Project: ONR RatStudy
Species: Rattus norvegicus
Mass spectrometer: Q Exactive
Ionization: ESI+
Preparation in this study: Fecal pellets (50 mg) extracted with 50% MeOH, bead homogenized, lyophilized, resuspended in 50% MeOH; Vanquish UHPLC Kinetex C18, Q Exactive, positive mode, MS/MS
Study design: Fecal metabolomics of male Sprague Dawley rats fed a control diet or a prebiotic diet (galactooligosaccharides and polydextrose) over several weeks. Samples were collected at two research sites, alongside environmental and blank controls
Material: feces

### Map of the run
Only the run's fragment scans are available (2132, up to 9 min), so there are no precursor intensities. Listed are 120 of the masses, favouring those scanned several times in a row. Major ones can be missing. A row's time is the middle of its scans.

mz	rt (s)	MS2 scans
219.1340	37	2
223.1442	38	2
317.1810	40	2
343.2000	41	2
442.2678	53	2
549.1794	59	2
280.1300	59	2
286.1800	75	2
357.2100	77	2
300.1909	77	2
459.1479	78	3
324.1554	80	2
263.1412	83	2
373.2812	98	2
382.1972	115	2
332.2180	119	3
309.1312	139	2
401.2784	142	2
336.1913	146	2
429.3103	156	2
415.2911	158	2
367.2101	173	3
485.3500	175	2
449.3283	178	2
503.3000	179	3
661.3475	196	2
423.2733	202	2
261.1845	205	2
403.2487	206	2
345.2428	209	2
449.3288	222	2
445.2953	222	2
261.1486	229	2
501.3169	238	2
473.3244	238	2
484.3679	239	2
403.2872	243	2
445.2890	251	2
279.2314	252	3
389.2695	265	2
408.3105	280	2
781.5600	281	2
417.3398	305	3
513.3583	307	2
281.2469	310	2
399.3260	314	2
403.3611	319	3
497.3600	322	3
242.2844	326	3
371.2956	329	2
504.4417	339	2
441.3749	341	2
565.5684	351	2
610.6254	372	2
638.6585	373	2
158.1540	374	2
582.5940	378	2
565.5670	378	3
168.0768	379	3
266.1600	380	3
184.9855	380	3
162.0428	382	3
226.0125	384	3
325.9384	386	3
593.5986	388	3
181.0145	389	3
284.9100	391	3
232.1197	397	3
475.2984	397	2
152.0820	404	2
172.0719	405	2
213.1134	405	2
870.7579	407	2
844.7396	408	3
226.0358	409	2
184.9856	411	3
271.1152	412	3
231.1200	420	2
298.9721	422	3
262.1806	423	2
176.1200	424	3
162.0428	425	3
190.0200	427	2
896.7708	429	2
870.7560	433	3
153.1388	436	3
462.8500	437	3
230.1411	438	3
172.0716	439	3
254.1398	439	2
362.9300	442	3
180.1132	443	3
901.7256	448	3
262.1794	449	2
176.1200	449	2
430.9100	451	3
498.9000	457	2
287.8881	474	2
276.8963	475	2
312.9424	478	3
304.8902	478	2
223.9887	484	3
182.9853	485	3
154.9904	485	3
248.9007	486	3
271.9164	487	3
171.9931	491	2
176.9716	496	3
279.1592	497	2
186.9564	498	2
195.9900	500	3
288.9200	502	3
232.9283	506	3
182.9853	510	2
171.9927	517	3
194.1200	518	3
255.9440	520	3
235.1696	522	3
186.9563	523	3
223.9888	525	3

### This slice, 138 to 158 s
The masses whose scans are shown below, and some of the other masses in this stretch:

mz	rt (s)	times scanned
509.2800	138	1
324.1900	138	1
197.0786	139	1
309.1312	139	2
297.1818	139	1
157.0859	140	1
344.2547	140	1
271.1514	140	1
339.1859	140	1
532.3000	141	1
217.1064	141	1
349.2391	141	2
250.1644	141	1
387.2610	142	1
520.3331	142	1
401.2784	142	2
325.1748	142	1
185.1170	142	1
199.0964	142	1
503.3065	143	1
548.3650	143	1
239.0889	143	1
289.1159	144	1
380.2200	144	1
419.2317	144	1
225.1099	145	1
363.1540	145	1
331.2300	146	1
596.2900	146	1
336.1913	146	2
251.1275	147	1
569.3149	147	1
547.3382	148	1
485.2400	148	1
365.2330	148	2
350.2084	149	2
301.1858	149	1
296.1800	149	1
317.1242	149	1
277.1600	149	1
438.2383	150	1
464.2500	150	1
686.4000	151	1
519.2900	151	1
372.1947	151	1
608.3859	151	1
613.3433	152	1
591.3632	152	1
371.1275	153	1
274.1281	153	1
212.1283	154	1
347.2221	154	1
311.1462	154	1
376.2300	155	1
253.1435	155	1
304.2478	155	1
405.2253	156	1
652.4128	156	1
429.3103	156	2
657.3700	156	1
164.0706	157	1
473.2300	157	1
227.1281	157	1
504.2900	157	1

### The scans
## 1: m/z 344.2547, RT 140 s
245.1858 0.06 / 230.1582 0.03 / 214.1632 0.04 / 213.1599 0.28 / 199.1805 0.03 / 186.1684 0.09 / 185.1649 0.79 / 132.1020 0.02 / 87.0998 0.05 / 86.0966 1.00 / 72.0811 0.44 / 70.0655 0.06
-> C17H34N3O4+; most likely C17H33N3O4 as [M+H]+. No structure assigned. Likely class: Polypeptides.
Assigned peaks:
- 70.0655 = C4H8N+
- 72.0811 = C4H10N+
- 86.0966 = C5H12N+
- 185.1649 = C10H21N2O+
- 213.1599 = C11H21N2O2+
- 245.1858 = C12H25N2O3+
Structure candidates for C17H33N3O4 [M+H]+, most likely first:
- Val-Ile-Ile, CCC(C)C(NC(=O)C(NC(=O)C(N)C(C)C)C(C)CC)C(=O)O (6%)
- Val-Ile-Leu, CCC(C)C(NC(=O)C(N)C(C)C)C(=O)NC(CC(C)C)C(=O)O (4%)
- Val-Leu-Ile, CCC(C)C(NC(=O)C(CC(C)C)NC(=O)C(N)C(C)C)C(=O)O (3%)
- not listed (87%)

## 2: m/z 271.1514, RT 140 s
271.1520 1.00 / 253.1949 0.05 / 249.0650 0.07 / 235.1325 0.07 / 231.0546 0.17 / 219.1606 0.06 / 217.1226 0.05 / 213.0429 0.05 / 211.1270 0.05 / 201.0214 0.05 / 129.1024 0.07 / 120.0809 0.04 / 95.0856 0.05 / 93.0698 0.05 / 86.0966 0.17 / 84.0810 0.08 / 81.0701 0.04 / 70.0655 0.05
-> Fragments with one fitting formula: 120.0809 C8H10N+, 95.0856 C7H11+, 93.0698 C7H9+, 86.0966 C5H12N+, 84.0810 C5H10N+, 81.0701 C6H9+, 70.0655 C4H8N+.

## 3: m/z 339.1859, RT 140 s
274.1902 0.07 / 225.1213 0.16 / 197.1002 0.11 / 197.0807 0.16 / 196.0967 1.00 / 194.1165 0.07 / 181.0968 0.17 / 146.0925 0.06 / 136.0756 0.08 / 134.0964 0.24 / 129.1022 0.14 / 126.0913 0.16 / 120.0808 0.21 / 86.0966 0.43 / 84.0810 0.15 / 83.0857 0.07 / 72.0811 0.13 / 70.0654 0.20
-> Fragments with one fitting formula: 134.0964 C9H12N+, 120.0808 C8H10N+, 86.0966 C5H12N+, 84.0810 C5H10N+, 83.0857 C6H11+, 72.0811 C4H10N+, 70.0654 C4H8N+. Tentative formulas, best first: C12H27N4O7+ 0.17.

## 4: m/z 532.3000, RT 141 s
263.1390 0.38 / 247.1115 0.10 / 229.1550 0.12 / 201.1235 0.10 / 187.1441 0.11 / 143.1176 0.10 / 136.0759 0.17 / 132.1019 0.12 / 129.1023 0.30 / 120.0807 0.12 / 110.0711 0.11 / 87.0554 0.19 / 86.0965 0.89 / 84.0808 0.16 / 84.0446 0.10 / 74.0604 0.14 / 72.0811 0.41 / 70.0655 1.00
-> Ion formula probably C23H42N5O9+.
Assigned peaks:
- 70.0655 = C4H8N+
- 72.0811 = C4H10N+
- 74.0604 = C3H8NO+
- 84.0446 = C4H6NO+
- 84.0808 = C5H10N+
- 86.0965 = C5H12N+
- 87.0554 = C3H7N2O+
- 110.0711 = C5H8N3+
- 120.0807 = C8H10N+
- 129.1023 = C6H13N2O+
- 132.1019 = C6H14NO2+
- 136.0759 = C8H10NO+
- 143.1176 = C7H15N2O+
- 187.1441 = C9H19N2O2+
- 201.1235 = C9H17N2O3+
- 229.1550 = C11H21N2O3+
- 247.1115 = C18H15O+
- 263.1390 = C14H19N2O3+

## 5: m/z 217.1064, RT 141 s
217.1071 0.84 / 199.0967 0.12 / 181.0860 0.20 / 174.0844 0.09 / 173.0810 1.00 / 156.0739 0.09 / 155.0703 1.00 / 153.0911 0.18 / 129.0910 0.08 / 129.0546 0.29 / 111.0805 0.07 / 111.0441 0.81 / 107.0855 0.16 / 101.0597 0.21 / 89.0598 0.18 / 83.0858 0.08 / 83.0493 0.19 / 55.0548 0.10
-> Tentatively Lactone G (AA-DEG), O=C1CCCCC(=O)OCCOCCO1 or a related isomer (C10H16O5, [M+H]+).
Assigned peaks:
- 55.0548 = C4H7+
- 83.0493 = C5H7O+
- 83.0858 = C6H11+
- 89.0598 = C4H9O2+
- 101.0597 = C5H9O2+
- 107.0855 = C8H11+
- 111.0441 = C6H7O2+
- 111.0805 = C7H11O+
- 129.0546 = C6H9O3+
- 129.0910 = C7H13O2+
- 153.0911 = C9H13O2+
- 155.0703 = C8H11O3+
- 173.0810 = C8H13O4+
- 181.0860 = C10H13O3+
- 199.0967 = C10H15O4+
- 217.1071 = C10H17O5+ precursor
Structure candidates for C10H16O5 [M+H]+, most likely first:
- Lactone G (AA-DEG), O=C1CCCCC(=O)OCCOCCO1 (49%)
- not listed (51%)

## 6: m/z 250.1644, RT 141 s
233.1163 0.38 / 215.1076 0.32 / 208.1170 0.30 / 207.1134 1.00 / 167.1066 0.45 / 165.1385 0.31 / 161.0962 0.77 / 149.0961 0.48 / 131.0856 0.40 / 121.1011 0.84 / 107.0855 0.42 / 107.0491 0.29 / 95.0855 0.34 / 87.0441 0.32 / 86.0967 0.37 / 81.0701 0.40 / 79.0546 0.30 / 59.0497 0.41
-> Ion formula probably C11H24NO5+. This ion alone may not settle the call.
Assigned peaks:
- 59.0497 = C3H7O+
- 79.0546 = C6H7+
- 81.0701 = C6H9+
- 86.0967 = C5H12N+
- 87.0441 = C4H7O2+
- 95.0855 = C7H11+
- 107.0491 = C7H7O+
- 107.0855 = C8H11+
- 121.1011 = C9H13+
- 131.0856 = C10H11+
- 149.0961 = C10H13O+
- 161.0962 = C11H13O+
- 167.1066 = C10H15O2+

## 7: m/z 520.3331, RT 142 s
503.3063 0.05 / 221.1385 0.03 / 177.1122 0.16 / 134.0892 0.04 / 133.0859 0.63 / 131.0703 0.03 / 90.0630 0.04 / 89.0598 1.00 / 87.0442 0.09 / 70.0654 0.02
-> Putatively undecaethylene glycol (C22H46O12, [M+NH4]+): C(COCCOCCOCCOCCOCCO)OCCOCCOCCOCCOCCO. Belongs to Organic oxygen compounds > Organooxygen compounds.
Assigned peaks:
- 87.0442 = C4H7O2+
- 89.0598 = C4H9O2+ from *CCOCCO
- 131.0703 = C6H11O3+
- 133.0859 = C6H13O3+ from *CCOCCOCCO
- 177.1122 = C8H17O4+ from *CCOCCOCCOCCO
- 221.1385 = C10H21O5+ from *CCOCCOCCOCCOCCO
- 503.3063 = C22H47O12+

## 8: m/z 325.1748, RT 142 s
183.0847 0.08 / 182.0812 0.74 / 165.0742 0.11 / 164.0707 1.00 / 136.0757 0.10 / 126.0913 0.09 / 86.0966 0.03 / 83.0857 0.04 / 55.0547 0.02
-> Ion formula probably C16H25N2O5+. The call may need more than this one scan.
Assigned peaks:
- 83.0857 = C6H11+
- 126.0913 = C7H12NO+
- 136.0757 = C8H10NO+
- 164.0707 = C9H10NO2+
- 182.0812 = C9H12NO3+

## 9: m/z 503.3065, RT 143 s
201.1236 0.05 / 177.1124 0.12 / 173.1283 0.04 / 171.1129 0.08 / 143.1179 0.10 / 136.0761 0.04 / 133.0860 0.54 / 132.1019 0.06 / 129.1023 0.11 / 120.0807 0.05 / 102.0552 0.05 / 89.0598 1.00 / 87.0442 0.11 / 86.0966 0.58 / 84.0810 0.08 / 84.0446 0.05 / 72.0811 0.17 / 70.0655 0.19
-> Elutes with scan 7, and the two masses fit one molecule, C22H46O12, as [M+NH4]+ there and [M+H]+ here. Going by this scan only: Fragments with one fitting formula: 102.0552 C4H8NO2+, 89.0598 C4H9O2+, 87.0442 C4H7O2+, 86.0966 C5H12N+, 84.0810 C5H10N+, 84.0446 C4H6NO+, 72.0811 C4H10N+, 70.0655 C4H8N+.

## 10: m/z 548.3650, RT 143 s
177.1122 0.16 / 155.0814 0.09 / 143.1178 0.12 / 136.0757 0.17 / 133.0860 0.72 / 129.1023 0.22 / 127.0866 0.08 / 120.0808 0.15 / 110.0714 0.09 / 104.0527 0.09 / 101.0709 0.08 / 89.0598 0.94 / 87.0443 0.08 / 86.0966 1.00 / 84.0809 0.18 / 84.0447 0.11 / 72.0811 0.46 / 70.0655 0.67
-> Ion formula probably C24H54NO12+. Likely class: Organooxygen compounds. This scan alone may not settle the call.
Assigned peaks:
- 87.0443 = C4H7O2+
- 89.0598 = C4H9O2+
- 133.0860 = C6H13O3+
- 177.1122 = C8H17O4+

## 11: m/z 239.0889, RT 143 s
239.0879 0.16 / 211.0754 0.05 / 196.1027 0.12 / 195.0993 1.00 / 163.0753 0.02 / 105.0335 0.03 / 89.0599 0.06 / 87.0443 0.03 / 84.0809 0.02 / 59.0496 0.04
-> C10H16NaO5+; most likely C10H16O5 as [M+Na]+. No structure assigned.
Assigned peaks:
- 89.0599 = C4H9O2+
- 195.0993 = C9H16NaO3+
- 239.0879 = C10H16NaO5+ precursor

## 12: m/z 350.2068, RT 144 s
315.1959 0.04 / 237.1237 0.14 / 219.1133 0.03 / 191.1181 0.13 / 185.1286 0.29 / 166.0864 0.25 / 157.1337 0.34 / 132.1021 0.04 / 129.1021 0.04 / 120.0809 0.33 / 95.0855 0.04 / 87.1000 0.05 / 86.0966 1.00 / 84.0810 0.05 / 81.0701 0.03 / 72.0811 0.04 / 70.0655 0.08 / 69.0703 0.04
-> C18H28N3O4+; most likely C18H27N3O4 as [M+H]+. No structure assigned. Likely class: Polypeptides.
Assigned peaks:
- 70.0655 = C4H8N+
- 72.0811 = C4H10N+
- 84.0810 = C5H10N+
- 86.0966 = C5H12N+
- 95.0855 = C7H11+
- 120.0809 = C8H10N+
- 129.1021 = C6H13N2O+
- 157.1337 = C8H17N2O+
- 166.0864 = C9H12NO2+
- 185.1286 = C9H17N2O2+
- 191.1181 = C11H15N2O+
- 237.1237 = C12H17N2O3+
Structure candidates for C18H27N3O4 [M+H]+, most likely first:
- Ala-Ile-Phe, CCC(C)C(NC(=O)C(C)N)C(=O)NC(Cc1ccccc1)C(=O)O (8%)
- Leu-Ala-Phe, CC(C)CC(N)C(=O)NC(C)C(=O)NC(Cc1ccccc1)C(=O)O (5%)
- not listed (87%)

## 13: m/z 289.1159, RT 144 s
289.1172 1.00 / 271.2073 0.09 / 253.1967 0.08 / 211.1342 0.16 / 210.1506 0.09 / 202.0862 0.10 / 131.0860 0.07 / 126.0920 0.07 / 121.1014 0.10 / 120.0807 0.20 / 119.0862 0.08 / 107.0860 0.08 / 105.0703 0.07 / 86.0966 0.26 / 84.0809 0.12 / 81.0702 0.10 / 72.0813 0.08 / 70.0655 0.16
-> C13H18N2NaO4+; most likely C13H18N2O4 as [M+Na]+. No structure assigned. This ion alone may not settle the call.
Assigned peaks:
- 70.0655 = C4H8N+
- 72.0813 = C4H10N+
- 81.0702 = C6H9+
- 84.0809 = C5H10N+
- 86.0966 = C5H12N+
- 105.0703 = C8H9+
- 107.0860 = C8H11+
- 119.0862 = C9H11+
- 120.0807 = C8H10N+
- 121.1014 = C9H13+
- 126.0920 = C7H12NO+
- 131.0860 = C10H11+
- 202.0862 = C12H12NO2+
- 289.1172 = C13H18N2NaO4+ precursor

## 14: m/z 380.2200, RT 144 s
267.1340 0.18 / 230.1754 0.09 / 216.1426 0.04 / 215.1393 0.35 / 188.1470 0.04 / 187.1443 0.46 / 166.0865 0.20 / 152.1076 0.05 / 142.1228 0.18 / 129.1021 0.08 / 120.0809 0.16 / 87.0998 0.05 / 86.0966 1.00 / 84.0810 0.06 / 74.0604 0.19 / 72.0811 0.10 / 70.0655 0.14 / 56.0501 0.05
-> Tentatively Ile-Thr-Phe, CCC(C)C(N)C(=O)NC(C(=O)NC(Cc1ccccc1)C(=O)O)C(C)O or a related isomer (C19H29N3O5, [M+H]+). Likely class: Polypeptides.
Assigned peaks:
- 56.0501 = C3H6N+
- 70.0655 = C4H8N+
- 72.0811 = C4H10N+
- 74.0604 = C3H8NO+
- 84.0810 = C5H10N+
- 86.0966 = C5H12N+
- 120.0809 = C8H10N+
- 129.1021 = C6H13N2O+
- 142.1228 = C8H16NO+
- 152.1076 = C9H14NO+
- 166.0865 = C9H12NO2+
- 187.1443 = C9H19N2O2+
- 215.1393 = C10H19N2O3+
- 230.1754 = C12H24NO3+
- 267.1340 = C13H19N2O4+

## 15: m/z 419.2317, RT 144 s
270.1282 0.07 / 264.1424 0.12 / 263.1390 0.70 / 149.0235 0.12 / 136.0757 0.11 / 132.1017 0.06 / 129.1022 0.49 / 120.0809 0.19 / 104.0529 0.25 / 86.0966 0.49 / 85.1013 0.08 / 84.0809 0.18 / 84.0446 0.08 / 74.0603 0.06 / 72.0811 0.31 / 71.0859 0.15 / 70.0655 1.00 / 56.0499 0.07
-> Ion formula probably C21H31N4O5+.
Assigned peaks:
- 56.0499 = C3H6N+
- 70.0655 = C4H8N+
- 71.0859 = C5H11+
- 72.0811 = C4H10N+
- 74.0603 = C3H8NO+
- 84.0446 = C4H6NO+
- 84.0809 = C5H10N+
- 85.1013 = C6H13+
- 86.0966 = C5H12N+
- 120.0809 = C8H10N+
- 129.1022 = C6H13N2O+
- 132.1017 = C6H14NO2+
- 136.0757 = C8H10NO+
- 149.0235 = C8H5O3+
- 263.1390 = C14H19N2O3+
- 270.1282 = C20H16N+
Structure candidates for C21H30N4O5 [M+H]+, most likely first:
- CC(C)C(NC(=O)CN)C(=O)N1CCCC1C(=O)NC(Cc1ccccc1)C(=O)O (in silico) (20%)
- not listed (80%)

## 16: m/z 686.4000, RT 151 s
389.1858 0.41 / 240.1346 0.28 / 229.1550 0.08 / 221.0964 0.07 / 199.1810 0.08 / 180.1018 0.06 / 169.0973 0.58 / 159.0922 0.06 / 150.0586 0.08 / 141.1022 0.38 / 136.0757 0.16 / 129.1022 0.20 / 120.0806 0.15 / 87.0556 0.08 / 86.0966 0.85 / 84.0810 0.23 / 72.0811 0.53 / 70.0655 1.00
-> Fragments with one fitting formula: 120.0806 C8H10N+, 87.0556 C3H7N2O+, 86.0966 C5H12N+, 84.0810 C5H10N+, 72.0811 C4H10N+, 70.0655 C4H8N+.

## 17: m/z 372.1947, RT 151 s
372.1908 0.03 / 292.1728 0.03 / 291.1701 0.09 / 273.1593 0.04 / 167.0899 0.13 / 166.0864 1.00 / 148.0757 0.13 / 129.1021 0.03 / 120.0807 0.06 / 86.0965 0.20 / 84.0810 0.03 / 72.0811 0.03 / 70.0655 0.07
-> Fragments with one fitting formula: 120.0807 C8H10N+, 86.0965 C5H12N+, 70.0655 C4H8N+. Tentative formulas, best first: C17H30N3O4S+ 0.19.

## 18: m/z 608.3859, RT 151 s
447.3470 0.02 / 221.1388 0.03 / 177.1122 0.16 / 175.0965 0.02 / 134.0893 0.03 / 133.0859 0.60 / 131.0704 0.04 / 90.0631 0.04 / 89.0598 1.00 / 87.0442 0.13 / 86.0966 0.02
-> [M+NH4]+ of C26H54O14. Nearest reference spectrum HO-PEG13-OH, OCCOCCOCCOCCOCCOCCOCCOCCOCCOCCOCCOCCOCCO; the fit is partial, so an isomer is as likely.
Assigned peaks:
- 87.0442 = C4H7O2+
- 89.0598 = C4H9O2+
- 133.0859 = C6H13O3+
- 177.1122 = C8H17O4+
- 221.1388 = C10H21O5+

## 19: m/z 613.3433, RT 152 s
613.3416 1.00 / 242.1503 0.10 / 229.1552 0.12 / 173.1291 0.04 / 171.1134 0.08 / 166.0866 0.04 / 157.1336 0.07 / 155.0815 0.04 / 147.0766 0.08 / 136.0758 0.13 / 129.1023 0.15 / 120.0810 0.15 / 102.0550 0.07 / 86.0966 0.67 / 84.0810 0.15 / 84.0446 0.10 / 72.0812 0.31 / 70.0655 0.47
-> Comes out with scan 18, and the two masses fit one molecule, C26H54O14, as [M+NH4]+ there and [M+Na]+ here. Without that clue: Fragments with one fitting formula: 120.0810 C8H10N+, 102.0550 C4H8NO2+, 86.0966 C5H12N+, 84.0810 C5H10N+, 84.0446 C4H6NO+, 72.0812 C4H10N+, 70.0655 C4H8N+.

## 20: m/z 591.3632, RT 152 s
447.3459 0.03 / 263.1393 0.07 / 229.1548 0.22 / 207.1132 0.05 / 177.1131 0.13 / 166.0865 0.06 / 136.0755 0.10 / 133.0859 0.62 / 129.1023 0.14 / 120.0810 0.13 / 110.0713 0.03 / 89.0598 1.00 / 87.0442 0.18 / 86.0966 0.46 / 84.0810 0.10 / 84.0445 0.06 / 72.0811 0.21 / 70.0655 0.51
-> Appears at about the same time as scan 18, and the two masses fit one molecule, C26H54O14, as [M+NH4]+ there and [M+H]+ here. Going by this scan only: Fragments with one fitting formula: 120.0810 C8H10N+, 89.0598 C4H9O2+, 87.0442 C4H7O2+, 86.0966 C5H12N+, 84.0810 C5H10N+, 84.0445 C4H6NO+, 72.0811 C4H10N+, 70.0655 C4H8N+. Tentative formulas, best first: C32H51N2O8+ 0.12.

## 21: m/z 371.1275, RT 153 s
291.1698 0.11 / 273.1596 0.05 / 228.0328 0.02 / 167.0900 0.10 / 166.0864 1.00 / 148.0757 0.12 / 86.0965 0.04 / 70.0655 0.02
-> Precursor loses SO3 to 291.1698. Tentative formulas, best first: C16H23N2O6S+ 0.28.

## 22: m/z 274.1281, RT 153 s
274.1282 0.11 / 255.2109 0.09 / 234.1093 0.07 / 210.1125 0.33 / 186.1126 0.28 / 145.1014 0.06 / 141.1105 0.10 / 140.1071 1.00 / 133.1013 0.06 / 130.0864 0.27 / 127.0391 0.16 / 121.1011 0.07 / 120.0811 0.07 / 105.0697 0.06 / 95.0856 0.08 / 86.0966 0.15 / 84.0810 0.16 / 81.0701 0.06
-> Precursor loses CH2O2 + H2O to 210.1125. Tentative formulas, best first: C12H20NO6+ 0.87. If right, neutral C12H19NO6, [M+H]+. Under C12H20NO6+: fragments: 210.1125 C11H16NO3+, 186.1126 C9H16NO3+, 145.1014 C11H13+, 140.1071 C8H14NO+, 133.1013 C10H13+, 130.0864 C6H12NO2+, 127.0391 C6H7O3+, 121.1011 C9H13+, 120.0811 C8H10N+, 105.0697 C8H9+, 95.0856 C7H11+, 86.0966 C5H12N+, 84.0810 C5H10N+, 81.0701 C6H9+.

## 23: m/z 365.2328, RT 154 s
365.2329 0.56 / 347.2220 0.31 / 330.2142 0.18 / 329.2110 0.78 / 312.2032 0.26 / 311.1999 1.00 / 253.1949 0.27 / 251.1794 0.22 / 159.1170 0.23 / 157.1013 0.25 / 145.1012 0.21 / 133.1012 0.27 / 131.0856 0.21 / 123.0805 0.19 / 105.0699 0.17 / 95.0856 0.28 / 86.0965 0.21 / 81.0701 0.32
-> Precursor loses H2O to 347.2220, 2 H2O to 329.2110, 3 H2O to 311.1999. Fragments with one fitting formula: 159.1170 C12H15+, 157.1013 C12H13+, 145.1012 C11H13+, 133.1012 C10H13+, 131.0856 C10H11+, 105.0699 C8H9+, 95.0856 C7H11+, 86.0965 C5H12N+, 81.0701 C6H9+.

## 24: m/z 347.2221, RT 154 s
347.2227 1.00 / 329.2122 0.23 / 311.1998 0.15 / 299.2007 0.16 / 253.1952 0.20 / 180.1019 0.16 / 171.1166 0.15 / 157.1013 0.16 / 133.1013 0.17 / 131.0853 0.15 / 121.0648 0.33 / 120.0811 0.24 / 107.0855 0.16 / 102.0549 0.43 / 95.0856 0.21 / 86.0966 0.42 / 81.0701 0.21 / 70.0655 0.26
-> Precursor loses H2O to 329.2122, 2 H2O to 311.1998. Fragments with one fitting formula: 171.1166 C13H15+, 157.1013 C12H13+, 133.1013 C10H13+, 131.0853 C10H11+, 120.0811 C8H10N+, 107.0855 C8H11+, 102.0549 C4H8NO2+, 95.0856 C7H11+, 86.0966 C5H12N+, 81.0701 C6H9+, 70.0655 C4H8N+.

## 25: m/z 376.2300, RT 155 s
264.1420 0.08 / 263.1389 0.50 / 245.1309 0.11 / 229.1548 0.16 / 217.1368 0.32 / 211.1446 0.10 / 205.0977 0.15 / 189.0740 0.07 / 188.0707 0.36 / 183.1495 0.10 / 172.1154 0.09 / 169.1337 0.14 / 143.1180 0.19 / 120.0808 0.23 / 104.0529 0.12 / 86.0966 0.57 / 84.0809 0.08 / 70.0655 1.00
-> Fragments with one fitting formula: 120.0808 C8H10N+, 86.0966 C5H12N+, 84.0809 C5H10N+, 70.0655 C4H8N+.

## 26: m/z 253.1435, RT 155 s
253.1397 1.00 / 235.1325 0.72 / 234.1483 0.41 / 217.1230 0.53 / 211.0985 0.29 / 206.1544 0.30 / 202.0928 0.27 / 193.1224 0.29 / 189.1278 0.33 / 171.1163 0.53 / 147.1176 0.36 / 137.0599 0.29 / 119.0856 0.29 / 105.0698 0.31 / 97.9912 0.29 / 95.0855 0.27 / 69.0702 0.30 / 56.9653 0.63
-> Precursor loses H2O to 235.1325, 2 H2O to 217.1230, C2H4O2 to 193.1224, CH2O2 + H2O to 189.1278. Fragments with one fitting formula: 147.1176 C11H15+, 119.0856 C9H11+, 105.0698 C8H9+, 95.0855 C7H11+, 69.0702 C5H9+.

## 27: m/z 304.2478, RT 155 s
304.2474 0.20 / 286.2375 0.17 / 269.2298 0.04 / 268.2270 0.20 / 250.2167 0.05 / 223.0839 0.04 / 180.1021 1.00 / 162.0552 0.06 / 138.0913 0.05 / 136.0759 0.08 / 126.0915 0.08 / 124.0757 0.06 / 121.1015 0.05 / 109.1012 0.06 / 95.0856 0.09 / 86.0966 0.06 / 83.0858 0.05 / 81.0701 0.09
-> Ion formula probably C16H34NO4+. Much of the strong signal is not assigned to this ion.

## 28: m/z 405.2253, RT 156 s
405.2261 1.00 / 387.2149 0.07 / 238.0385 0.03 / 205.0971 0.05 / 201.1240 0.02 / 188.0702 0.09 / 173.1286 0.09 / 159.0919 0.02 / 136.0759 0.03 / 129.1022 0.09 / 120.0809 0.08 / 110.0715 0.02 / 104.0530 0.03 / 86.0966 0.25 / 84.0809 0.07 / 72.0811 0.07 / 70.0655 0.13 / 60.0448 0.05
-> Precursor loses H2O to 387.2149. Fragments with one fitting formula: 159.0919 C10H11N2+, 120.0809 C8H10N+, 86.0966 C5H12N+, 84.0809 C5H10N+, 72.0811 C4H10N+, 70.0655 C4H8N+, 60.0448 C2H6NO+. Tentative formulas, best first: C19H29N6O4+ 0.24; C18H33N2O8+ 0.11.

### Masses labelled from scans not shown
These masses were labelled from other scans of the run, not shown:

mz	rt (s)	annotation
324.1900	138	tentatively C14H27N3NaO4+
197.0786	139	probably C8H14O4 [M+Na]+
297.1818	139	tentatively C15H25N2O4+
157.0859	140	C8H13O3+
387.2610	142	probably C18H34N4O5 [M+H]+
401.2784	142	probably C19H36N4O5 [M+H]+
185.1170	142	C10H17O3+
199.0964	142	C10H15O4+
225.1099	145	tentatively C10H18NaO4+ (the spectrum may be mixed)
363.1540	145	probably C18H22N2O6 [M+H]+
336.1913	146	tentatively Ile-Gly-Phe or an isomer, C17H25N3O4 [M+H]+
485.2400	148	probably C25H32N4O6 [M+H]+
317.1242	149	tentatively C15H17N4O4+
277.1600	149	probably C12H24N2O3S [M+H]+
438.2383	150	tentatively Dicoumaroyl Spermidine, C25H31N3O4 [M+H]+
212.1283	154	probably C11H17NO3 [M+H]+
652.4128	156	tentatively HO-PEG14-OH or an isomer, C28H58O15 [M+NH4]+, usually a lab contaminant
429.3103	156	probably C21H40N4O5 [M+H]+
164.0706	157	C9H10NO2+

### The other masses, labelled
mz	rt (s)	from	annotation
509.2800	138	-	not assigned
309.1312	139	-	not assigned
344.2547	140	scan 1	probably C17H33N3O4 [M+H]+
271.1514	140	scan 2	not assigned
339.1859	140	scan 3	not assigned
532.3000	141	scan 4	tentatively C23H42N5O9+
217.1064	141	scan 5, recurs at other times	tentatively Lactone G (AA-DEG) or an isomer, C10H16O5 [M+H]+, usually a lab contaminant (perhaps background, or a peak's tail)
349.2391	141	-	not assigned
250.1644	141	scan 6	tentatively C11H24NO5+
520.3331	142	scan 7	putatively undecaethylene glycol, C22H46O12 [M+NH4]+, usually a lab contaminant
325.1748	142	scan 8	tentatively C16H25N2O5+
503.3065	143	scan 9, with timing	probably [M+H]+ of the molecule that gives 520.3331 (putatively undecaethylene glycol), usually a lab contaminant
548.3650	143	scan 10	tentatively C24H54NO12+
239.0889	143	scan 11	probably C10H16O5 [M+Na]+
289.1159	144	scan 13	probably C13H18N2O4 [M+Na]+
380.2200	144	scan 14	tentatively Ile-Thr-Phe or an isomer, C19H29N3O5 [M+H]+
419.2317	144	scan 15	tentatively C21H31N4O5+
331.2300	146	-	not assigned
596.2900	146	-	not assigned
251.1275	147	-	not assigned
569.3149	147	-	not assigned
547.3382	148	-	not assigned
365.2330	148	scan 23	not assigned
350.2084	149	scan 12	probably C18H27N3O4 [M+H]+
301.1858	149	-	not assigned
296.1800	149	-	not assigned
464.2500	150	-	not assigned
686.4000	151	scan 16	not assigned
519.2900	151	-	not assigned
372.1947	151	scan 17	not assigned
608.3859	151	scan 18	tentatively HO-PEG13-OH or an isomer, C26H54O14 [M+NH4]+, usually a lab contaminant
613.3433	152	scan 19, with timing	probably [M+Na]+ of the molecule that gives 608.3859 (tentatively HO-PEG13-OH or an isomer), usually a lab contaminant
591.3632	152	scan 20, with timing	probably [M+H]+ of the molecule that gives 608.3859 (tentatively HO-PEG13-OH or an isomer), usually a lab contaminant
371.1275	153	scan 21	not assigned
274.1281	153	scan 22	not assigned
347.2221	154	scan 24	not assigned
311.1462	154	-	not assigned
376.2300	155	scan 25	not assigned
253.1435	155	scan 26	not assigned
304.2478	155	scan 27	tentatively C16H34NO4+ (the spectrum may be mixed)
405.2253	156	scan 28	not assigned
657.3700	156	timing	probably [M+Na]+ of the molecule that gives 652.4128 (tentatively HO-PEG14-OH or an isomer), usually a lab contaminant
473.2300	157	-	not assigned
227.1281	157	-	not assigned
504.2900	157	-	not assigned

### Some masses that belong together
- At 142 s, 2 masses probably come from one molecule, putatively undecaethylene glycol (C22H46O12), usually a lab contaminant: 520.3331 [M+NH4]+ and 503.3065 [M+H]+.
- At 151 s, 3 masses probably come from one molecule, tentatively HO-PEG13-OH or an isomer (C26H54O14), usually a lab contaminant: 608.3859 [M+NH4]+, 591.3632 [M+H]+ and 613.3433 [M+Na]+.
- At 156 s, 2 masses probably come from one molecule, tentatively HO-PEG14-OH or an isomer (C28H58O15), usually a lab contaminant: 652.4128 [M+NH4]+ and 657.3700 [M+Na]+.